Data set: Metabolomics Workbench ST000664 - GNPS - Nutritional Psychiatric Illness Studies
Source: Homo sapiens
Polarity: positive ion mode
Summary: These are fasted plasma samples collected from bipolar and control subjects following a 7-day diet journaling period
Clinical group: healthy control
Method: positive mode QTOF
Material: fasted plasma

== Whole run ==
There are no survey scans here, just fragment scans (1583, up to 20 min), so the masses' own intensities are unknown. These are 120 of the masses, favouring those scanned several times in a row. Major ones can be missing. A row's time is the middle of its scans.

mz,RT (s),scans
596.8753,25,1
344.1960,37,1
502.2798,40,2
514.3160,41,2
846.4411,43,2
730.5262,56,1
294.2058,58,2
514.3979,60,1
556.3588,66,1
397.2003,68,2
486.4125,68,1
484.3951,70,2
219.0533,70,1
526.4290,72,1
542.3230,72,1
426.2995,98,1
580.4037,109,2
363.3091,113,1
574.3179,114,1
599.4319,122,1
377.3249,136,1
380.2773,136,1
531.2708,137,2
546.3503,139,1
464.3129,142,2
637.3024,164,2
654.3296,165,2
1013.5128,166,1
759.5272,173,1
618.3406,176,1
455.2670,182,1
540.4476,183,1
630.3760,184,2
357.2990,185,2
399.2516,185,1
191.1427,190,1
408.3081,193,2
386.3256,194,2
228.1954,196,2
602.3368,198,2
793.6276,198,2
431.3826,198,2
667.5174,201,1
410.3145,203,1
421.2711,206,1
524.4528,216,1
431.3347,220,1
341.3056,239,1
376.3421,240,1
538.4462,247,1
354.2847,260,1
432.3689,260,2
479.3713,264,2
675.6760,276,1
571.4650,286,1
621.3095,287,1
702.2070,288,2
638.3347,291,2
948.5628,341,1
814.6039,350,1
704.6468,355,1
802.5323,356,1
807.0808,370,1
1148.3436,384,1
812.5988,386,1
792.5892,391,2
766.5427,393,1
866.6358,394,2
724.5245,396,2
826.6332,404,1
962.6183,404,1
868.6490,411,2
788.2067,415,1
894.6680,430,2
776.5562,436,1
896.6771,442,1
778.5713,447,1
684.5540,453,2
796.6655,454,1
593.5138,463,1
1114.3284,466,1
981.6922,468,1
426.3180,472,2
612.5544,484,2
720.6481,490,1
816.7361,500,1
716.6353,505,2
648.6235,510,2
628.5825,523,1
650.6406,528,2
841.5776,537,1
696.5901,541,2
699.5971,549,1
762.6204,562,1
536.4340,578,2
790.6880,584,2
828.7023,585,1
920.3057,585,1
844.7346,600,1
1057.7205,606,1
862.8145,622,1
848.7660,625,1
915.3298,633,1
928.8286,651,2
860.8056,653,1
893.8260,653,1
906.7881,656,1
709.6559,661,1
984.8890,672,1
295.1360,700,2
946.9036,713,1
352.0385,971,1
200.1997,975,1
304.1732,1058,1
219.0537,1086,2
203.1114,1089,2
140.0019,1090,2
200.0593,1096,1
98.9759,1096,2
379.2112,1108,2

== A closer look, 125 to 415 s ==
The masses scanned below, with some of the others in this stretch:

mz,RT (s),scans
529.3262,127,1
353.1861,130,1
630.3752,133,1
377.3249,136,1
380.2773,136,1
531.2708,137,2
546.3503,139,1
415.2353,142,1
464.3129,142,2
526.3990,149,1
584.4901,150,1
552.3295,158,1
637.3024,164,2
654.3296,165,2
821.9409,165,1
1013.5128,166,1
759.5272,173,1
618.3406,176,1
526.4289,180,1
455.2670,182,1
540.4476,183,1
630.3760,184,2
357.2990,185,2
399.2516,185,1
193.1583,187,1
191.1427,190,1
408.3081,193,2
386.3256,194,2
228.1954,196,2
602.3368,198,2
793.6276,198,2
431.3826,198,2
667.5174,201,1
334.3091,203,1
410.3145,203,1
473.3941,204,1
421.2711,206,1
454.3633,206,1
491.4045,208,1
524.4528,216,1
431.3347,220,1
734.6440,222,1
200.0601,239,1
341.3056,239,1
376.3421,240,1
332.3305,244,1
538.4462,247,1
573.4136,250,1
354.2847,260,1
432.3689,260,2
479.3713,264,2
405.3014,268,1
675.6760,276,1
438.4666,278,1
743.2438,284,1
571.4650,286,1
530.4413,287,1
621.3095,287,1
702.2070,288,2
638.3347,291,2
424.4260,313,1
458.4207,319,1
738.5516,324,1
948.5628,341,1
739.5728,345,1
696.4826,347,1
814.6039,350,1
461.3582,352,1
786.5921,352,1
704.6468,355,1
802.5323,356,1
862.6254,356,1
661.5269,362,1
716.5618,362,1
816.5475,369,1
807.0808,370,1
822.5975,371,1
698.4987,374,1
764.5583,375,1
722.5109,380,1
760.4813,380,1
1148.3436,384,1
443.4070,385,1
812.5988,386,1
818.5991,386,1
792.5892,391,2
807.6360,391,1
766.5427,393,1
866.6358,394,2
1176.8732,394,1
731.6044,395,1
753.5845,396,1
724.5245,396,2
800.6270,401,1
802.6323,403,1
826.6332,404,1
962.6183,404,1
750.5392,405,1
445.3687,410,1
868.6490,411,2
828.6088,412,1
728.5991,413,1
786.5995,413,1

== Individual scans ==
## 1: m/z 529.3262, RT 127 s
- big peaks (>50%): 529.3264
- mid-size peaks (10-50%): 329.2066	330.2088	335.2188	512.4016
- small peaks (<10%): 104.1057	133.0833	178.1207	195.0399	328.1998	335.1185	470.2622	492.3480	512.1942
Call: Unknown.

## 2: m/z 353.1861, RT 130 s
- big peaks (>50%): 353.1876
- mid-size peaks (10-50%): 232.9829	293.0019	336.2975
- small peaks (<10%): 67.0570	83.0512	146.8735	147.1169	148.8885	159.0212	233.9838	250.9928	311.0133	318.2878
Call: Tentative composition C21H25N2O3+. The call may need more than this one scan.

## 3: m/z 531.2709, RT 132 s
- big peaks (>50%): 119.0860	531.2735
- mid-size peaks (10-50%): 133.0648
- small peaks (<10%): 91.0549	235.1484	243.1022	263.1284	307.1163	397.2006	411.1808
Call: Tentative composition C33H39O6+. This ion alone may not settle the call. (p = 0.84).
Peak assignments:
- 119.0860 C9H11+
- 133.0648 C9H9O+
- 235.1484 C18H19+
- 263.1284 C15H19O4+
- 307.1163 C16H19O6+
- 397.2006 C24H29O5+ loss of C9H10O
- 411.1808 C24H27O6+ loss of C9H12
- 531.2735 C33H39O6+ precursor

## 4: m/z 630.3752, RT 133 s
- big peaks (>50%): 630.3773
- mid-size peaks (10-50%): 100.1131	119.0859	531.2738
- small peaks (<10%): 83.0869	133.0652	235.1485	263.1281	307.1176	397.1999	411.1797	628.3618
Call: By mass alone: 119.0859 C9H11+, 100.1131 C6H14N+. Tentative formulas, best first: C32H57NO9P+, score 0.27; C39H52NO6+, score 0.13.

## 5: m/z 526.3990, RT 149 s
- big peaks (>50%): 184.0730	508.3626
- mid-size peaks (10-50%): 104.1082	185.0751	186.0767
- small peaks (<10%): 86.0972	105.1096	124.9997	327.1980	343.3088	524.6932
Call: By mass alone: 104.1082 C5H14NO+, 86.0972 C5H12N+. Possible markers: 104.1082 (choline).

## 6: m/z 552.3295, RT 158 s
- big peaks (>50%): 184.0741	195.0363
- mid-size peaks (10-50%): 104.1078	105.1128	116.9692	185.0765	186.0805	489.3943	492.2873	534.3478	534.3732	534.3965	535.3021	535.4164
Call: By mass alone: 105.1128 C3H13N4+, 104.1078 C5H14NO+. Tentative formulas, best first: C23H44F2N7O6+, score 0.31.

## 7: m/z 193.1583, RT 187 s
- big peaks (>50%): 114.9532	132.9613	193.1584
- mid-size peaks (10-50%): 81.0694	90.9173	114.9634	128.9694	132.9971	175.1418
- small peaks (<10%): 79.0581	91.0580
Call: Tentative composition C13H21O+. May be an in-source fragment.

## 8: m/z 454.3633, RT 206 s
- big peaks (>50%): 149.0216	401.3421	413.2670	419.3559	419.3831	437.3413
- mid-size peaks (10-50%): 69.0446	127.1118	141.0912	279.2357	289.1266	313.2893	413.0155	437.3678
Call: Mass differences fit NH3 to 437.3413. By mass alone: 69.0446 C3H5N2+.

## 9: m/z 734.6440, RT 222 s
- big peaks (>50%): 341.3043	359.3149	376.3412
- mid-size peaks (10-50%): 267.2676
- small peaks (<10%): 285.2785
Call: A weak lead: MG 18:0, C21H42O4, [2M+NH4]+. This ion alone may not settle the call. (p = 0.57).
Peak assignments:
- 267.2676 C18H35O+
- 341.3043 C21H41O3+
- 359.3149 C21H43O4+
- 376.3412 C21H46NO4+

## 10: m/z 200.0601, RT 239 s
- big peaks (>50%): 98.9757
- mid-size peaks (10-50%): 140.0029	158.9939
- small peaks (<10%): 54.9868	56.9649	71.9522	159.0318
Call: Reads as calcium adduct ion (CaC7H14NO3+). (p = 0.58)

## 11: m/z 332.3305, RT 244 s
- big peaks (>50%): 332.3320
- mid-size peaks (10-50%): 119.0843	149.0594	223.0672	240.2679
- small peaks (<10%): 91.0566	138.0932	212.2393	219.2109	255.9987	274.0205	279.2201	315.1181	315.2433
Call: Tentative composition C23H42N+. The call may need more than this one scan.

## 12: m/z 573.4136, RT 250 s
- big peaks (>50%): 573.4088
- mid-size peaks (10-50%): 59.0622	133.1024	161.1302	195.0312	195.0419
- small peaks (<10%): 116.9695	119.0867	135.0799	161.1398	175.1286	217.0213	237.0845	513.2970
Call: By mass alone: 161.1398 C6H17N4O+, 133.1024 C10H13+, 119.0867 C9H11+.

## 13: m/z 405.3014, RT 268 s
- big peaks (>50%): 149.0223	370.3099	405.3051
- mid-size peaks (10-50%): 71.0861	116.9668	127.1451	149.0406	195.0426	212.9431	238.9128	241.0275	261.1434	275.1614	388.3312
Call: By mass alone: 71.0861 C5H11+.

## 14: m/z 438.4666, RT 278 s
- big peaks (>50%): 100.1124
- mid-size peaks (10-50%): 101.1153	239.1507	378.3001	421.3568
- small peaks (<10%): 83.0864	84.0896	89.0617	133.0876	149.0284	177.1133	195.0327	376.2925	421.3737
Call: By mass alone: 100.1124 C6H14N+, 83.0864 C6H11+.

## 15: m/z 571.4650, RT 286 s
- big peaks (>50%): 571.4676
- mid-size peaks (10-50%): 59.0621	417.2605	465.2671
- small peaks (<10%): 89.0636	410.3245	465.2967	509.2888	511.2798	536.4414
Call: The ion is C32H63N2O6+. This ion alone may not settle the call.

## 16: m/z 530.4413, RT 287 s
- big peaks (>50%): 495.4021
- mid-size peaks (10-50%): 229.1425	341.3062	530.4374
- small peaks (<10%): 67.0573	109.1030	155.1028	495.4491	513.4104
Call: Tentative composition C30H60NO6+.
Peak assignments:
- 229.1425 C12H21O4+
- 341.3062 C21H41O3+ loss of C9H19NO3
- 495.4021 C30H55O5+ loss of H2O + NH3
- 530.4374 C30H60NO6+ precursor

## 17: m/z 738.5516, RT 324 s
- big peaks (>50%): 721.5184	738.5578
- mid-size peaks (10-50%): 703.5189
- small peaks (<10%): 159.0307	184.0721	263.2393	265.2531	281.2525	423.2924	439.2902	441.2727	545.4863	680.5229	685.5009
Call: Tentative composition C42H76NO9+.

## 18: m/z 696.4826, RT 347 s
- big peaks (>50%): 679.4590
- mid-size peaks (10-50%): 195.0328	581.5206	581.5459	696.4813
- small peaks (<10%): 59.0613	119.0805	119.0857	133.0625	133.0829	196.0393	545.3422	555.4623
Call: Mass differences fit NH3 to 679.4590. By mass alone: 119.0857 C9H11+.

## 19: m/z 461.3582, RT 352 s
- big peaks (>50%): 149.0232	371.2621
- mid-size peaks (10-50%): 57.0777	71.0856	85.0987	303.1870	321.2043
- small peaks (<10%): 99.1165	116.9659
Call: By mass alone: 99.1165 C7H15+, 71.0856 C5H11+.

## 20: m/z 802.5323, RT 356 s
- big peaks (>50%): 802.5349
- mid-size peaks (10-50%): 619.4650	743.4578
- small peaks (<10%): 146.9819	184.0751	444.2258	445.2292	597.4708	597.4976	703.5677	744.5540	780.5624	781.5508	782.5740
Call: Probably PC 36:5, C44H78NO8P, as [M+Na]+. (p = 0.81).
Peak assignments:
- 184.0751 C12H10NO+
- 743.4578 C41H69NaO8P+ loss of C3H9N
- 802.5349 C44H78NNaO8P+ precursor

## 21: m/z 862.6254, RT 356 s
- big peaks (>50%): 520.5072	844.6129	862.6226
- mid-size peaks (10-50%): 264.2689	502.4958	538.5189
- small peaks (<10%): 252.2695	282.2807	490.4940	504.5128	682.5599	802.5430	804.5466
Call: A weak lead: Hex2Cer 34:1;O2, C46H87NO13, [M+H]+. (p = 0.67).
Peak assignments:
- 264.2689 C18H34N+
- 502.4958 C34H64NO+
- 520.5072 C34H66NO2+
- 538.5189 C34H68NO3+
- 682.5599 C40H76NO7+ loss of C6H12O6
- 804.5466 C42H78NO13+ loss of C4H10
- 844.6129 C46H86NO12+ loss of H2O
- 862.6226 C46H88NO13+ precursor

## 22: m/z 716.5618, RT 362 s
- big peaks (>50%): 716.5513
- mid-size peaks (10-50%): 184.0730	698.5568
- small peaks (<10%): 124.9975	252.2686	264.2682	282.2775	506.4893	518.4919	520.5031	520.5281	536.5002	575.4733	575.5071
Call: Mass differences fit H2O to 698.5568, C6H12O6 to 536.5002.

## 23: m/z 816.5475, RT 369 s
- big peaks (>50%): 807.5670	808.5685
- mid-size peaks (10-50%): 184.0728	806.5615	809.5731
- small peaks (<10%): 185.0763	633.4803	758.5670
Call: Tentative composition C45H80NNaO8P+. This scan alone may not settle the call. Some main peaks are unassigned, so the spectrum may be mixed.

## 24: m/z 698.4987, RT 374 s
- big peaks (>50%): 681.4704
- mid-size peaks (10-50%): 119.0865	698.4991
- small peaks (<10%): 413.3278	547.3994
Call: Tentative composition C42H68NO7+. (p = 0.58).
Peak assignments:
- 119.0865 C9H11+
- 547.3994 C33H55O6+ loss of C9H13NO
- 681.4704 C42H65O7+ loss of NH3
- 698.4991 C42H68NO7+ precursor
Ranked candidates for C42H64O7 [M+NH4]+:
- CCCCCCCCCCCCCCCCCC(=O)OCC(O)C1OC(c2ccc(C)c(C)c2)OC2COC(c3ccc(C)c(C)c3)OC21: 14%
- not listed: 86%

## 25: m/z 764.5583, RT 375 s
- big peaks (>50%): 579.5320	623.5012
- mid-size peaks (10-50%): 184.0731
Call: Tentative composition C44H79NO7P+. This scan alone may not settle the call. (p = 0.68).
Peak assignments:
- 184.0731 C5H15NO4P+
- 579.5320 C37H71O4+ loss of C7H8NO3P

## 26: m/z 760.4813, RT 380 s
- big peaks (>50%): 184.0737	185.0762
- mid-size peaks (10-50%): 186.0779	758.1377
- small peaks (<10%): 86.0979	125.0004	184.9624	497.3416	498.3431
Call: Tentative composition C41H72NNaO8P+. This scan alone may not settle the call. (p = 0.61)

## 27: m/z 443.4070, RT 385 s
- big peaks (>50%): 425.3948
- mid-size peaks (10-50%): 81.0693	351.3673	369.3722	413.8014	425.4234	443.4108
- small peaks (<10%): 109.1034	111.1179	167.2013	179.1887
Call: Tentative composition C27H55O4+.

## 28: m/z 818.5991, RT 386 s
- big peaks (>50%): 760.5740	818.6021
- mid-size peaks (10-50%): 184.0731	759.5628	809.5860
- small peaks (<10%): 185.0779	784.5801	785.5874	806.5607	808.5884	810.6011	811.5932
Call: Tentative composition C48H85NO7P+. This scan alone may not settle the call. (p = 0.69).
Peak assignments:
- 184.0731 C5H15NO4P+
- 759.5628 C45H78NO6P+•
- 760.5740 C46H81O6P+•
- 818.6021 C48H85NO7P+ precursor

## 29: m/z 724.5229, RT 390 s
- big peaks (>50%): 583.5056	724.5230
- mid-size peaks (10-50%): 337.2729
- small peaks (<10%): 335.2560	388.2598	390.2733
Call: A weak lead: PE O-36:5, C41H74NO7P, [M+H]+. (p = 0.61).
Peak assignments:
- 335.2560 C21H35O3+
- 337.2729 C21H37O3+
- 388.2598 C20H39NO4P+
- 583.5056 C39H67O3+ loss of C2H8NO4P
- 724.5230 C41H75NO7P+ precursor

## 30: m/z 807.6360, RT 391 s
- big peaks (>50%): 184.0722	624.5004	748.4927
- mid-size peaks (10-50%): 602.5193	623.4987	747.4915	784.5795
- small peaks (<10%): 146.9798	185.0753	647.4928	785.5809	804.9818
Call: A weak lead: SM 42:5;O2, C47H87N2O6P, [M+H]+. (p = 0.67).
Peak assignments:
- 184.0722 C5H15NO4P+
- 624.5004 C36H69N2O4P+•

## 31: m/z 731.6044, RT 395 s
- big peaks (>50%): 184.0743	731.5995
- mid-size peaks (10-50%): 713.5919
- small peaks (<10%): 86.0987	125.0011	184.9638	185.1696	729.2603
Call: Level 3: SM 36:1;O2 | C41H83N2O6P | [M+H]+.
Peak assignments:
- 125.0011 C2H6O4P+
- 184.0743 C5H15NO4P+
- 713.5919 C41H82N2O5P+ loss of H2O
- 731.5995 C41H84N2O6P+ precursor

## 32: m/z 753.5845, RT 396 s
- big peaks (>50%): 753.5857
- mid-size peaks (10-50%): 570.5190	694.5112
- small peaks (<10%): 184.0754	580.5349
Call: Elutes with scan 31, and together they fit one molecule, C41H83N2O6P, as [M+H]+ there and [M+Na]+ here. That would make the ion C41H83N2NaO6P+.
Peak assignments:
- 694.5112 C38H74NNaO6P+ loss of C3H9N
- 753.5857 C41H83N2NaO6P+ precursor

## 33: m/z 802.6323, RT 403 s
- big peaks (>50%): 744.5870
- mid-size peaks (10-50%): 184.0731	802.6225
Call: C45H89NO8P+; most likely C45H88NO8P as [M+H]+. No structure assigned. (p = 0.78).
Peak assignments:
- 184.0731 C5H15NO4P+
- 744.5870 C42H83NO7P+ loss of C3H6O

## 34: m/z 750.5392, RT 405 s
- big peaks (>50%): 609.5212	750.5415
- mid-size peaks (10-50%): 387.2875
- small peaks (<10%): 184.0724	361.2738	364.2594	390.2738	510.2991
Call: The ion is C43H77NO7P+.

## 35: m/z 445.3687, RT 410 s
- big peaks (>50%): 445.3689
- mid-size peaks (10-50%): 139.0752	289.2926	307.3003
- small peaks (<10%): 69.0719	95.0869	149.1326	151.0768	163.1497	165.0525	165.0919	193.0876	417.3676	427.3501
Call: By mass alone: 151.0768 C9H11O2+, 149.1326 C11H17+, 95.0869 C7H11+.

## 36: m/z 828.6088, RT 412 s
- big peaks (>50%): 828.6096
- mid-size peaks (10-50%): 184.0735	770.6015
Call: Tentative composition C46H87NO9P+. This ion alone may not settle the call. (p = 0.79).
Peak assignments:
- 184.0735 C5H15NO4P+
- 770.6015 C44H85NO7P+ loss of C2H2O2
- 828.6096 C46H87NO9P+ precursor

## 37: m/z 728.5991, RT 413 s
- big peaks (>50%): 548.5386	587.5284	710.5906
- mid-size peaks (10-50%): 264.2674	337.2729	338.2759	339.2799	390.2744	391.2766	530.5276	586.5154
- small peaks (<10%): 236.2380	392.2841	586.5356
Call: C42H82NO8+; most likely C42H81NO8 as [M+H]+. No structure assigned. (p = 0.88). Likely class: Sphingolipids.
Peak assignments:
- 236.2380 C16H30N+
- 264.2674 C18H34N+
- 337.2729 C21H37O3+
- 390.2744 C24H38O4+•
- 530.5276 C36H68NO+ loss of C6H14O7
- 548.5386 C36H70NO2+ loss of C6H12O6
- 587.5284 C35H71O6+ loss of C7H11NO2
- 710.5906 C42H80NO7+ loss of H2O

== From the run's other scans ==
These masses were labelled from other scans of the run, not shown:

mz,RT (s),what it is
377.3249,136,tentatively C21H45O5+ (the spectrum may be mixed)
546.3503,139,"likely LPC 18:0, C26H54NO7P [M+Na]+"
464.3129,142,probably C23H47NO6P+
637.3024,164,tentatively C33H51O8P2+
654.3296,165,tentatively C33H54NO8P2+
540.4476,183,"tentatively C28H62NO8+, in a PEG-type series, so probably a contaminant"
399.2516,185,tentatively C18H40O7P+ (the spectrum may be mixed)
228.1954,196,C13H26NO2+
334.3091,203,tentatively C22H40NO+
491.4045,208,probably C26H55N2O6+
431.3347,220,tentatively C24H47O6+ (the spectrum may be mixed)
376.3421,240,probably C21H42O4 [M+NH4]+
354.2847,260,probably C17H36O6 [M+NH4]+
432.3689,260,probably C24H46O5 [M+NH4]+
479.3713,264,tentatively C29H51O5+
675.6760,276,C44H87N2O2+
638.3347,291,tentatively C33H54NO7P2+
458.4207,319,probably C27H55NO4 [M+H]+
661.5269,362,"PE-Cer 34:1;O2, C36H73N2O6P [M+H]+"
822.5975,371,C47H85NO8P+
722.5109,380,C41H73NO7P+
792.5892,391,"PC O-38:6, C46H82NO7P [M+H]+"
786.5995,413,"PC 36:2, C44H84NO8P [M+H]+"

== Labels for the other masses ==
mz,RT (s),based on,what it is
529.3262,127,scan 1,unassigned
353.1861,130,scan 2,tentatively C21H25N2O3+
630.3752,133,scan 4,unassigned
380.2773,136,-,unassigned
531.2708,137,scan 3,tentatively C33H39O6+
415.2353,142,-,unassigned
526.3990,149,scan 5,unassigned
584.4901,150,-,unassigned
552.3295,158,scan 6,unassigned
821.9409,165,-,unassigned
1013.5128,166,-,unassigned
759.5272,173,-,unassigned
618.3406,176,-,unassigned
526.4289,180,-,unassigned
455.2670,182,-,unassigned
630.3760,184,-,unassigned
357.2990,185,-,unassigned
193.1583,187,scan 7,tentatively C13H21O+
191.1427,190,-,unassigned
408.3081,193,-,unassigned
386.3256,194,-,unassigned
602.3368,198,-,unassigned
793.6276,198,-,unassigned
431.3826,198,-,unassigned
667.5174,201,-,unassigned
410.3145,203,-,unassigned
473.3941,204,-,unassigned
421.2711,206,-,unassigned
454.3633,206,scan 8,unassigned
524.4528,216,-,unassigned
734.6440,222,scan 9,"tentatively MG 18:0, C21H42O4 [2M+NH4]+"
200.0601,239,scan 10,probably a calcium adduct ion
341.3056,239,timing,probably [M+H-H2O]+ of the molecule that gives 376.3421 (C21H42O4)
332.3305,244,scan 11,tentatively C23H42N+
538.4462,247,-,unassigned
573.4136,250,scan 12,unassigned
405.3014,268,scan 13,unassigned
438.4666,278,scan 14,unassigned
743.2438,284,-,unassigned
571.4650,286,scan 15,probably C32H63N2O6+
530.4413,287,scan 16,tentatively C30H60NO6+
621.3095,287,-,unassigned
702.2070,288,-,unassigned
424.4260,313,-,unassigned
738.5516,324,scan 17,tentatively C42H76NO9+
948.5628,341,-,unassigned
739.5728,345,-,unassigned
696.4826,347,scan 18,unassigned
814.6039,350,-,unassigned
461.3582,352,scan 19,unassigned
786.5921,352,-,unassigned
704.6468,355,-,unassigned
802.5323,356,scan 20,"likely PC 36:5, C44H78NO8P [M+Na]+"
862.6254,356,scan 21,"tentatively Hex2Cer 34:1;O2, C46H87NO13 [M+H]+"
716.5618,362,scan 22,unassigned
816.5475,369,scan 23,tentatively C45H80NNaO8P+ (the spectrum may be mixed)
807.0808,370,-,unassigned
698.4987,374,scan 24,tentatively C42H68NO7+
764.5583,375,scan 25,tentatively C44H79NO7P+
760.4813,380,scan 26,tentatively C41H72NNaO8P+
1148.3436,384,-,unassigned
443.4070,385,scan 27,tentatively C27H55O4+
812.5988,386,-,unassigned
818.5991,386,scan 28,tentatively C48H85NO7P+
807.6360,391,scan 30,"tentatively SM 42:5;O2, C47H87N2O6P [M+H]+"
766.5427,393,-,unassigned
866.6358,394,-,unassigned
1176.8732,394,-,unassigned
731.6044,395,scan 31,"SM 36:1;O2, C41H83N2O6P [M+H]+"
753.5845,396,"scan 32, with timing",probably [M+Na]+ of the molecule that gives 731.6044 (SM 36:1;O2)
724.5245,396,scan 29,"tentatively PE O-36:5, C41H74NO7P [M+H]+"
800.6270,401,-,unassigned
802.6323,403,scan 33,probably C45H88NO8P [M+H]+
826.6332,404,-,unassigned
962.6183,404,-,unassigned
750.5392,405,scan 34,probably C43H77NO7P+
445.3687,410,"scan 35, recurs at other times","unassigned (perhaps background, or a peak's tail)"
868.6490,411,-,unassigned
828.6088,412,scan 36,tentatively C46H87NO9P+
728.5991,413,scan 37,probably C42H81NO8 [M+H]+

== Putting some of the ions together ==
- At 240 s, 2 masses probably come from one molecule, C21H42O4: 376.3421 [M+NH4]+ and 341.3056 [M+H-H2O]+.
- At 395 s, 2 masses probably come from one molecule, SM 36:1;O2 (C41H83N2O6P): 731.6044 [M+H]+ and 753.5845 [M+Na]+.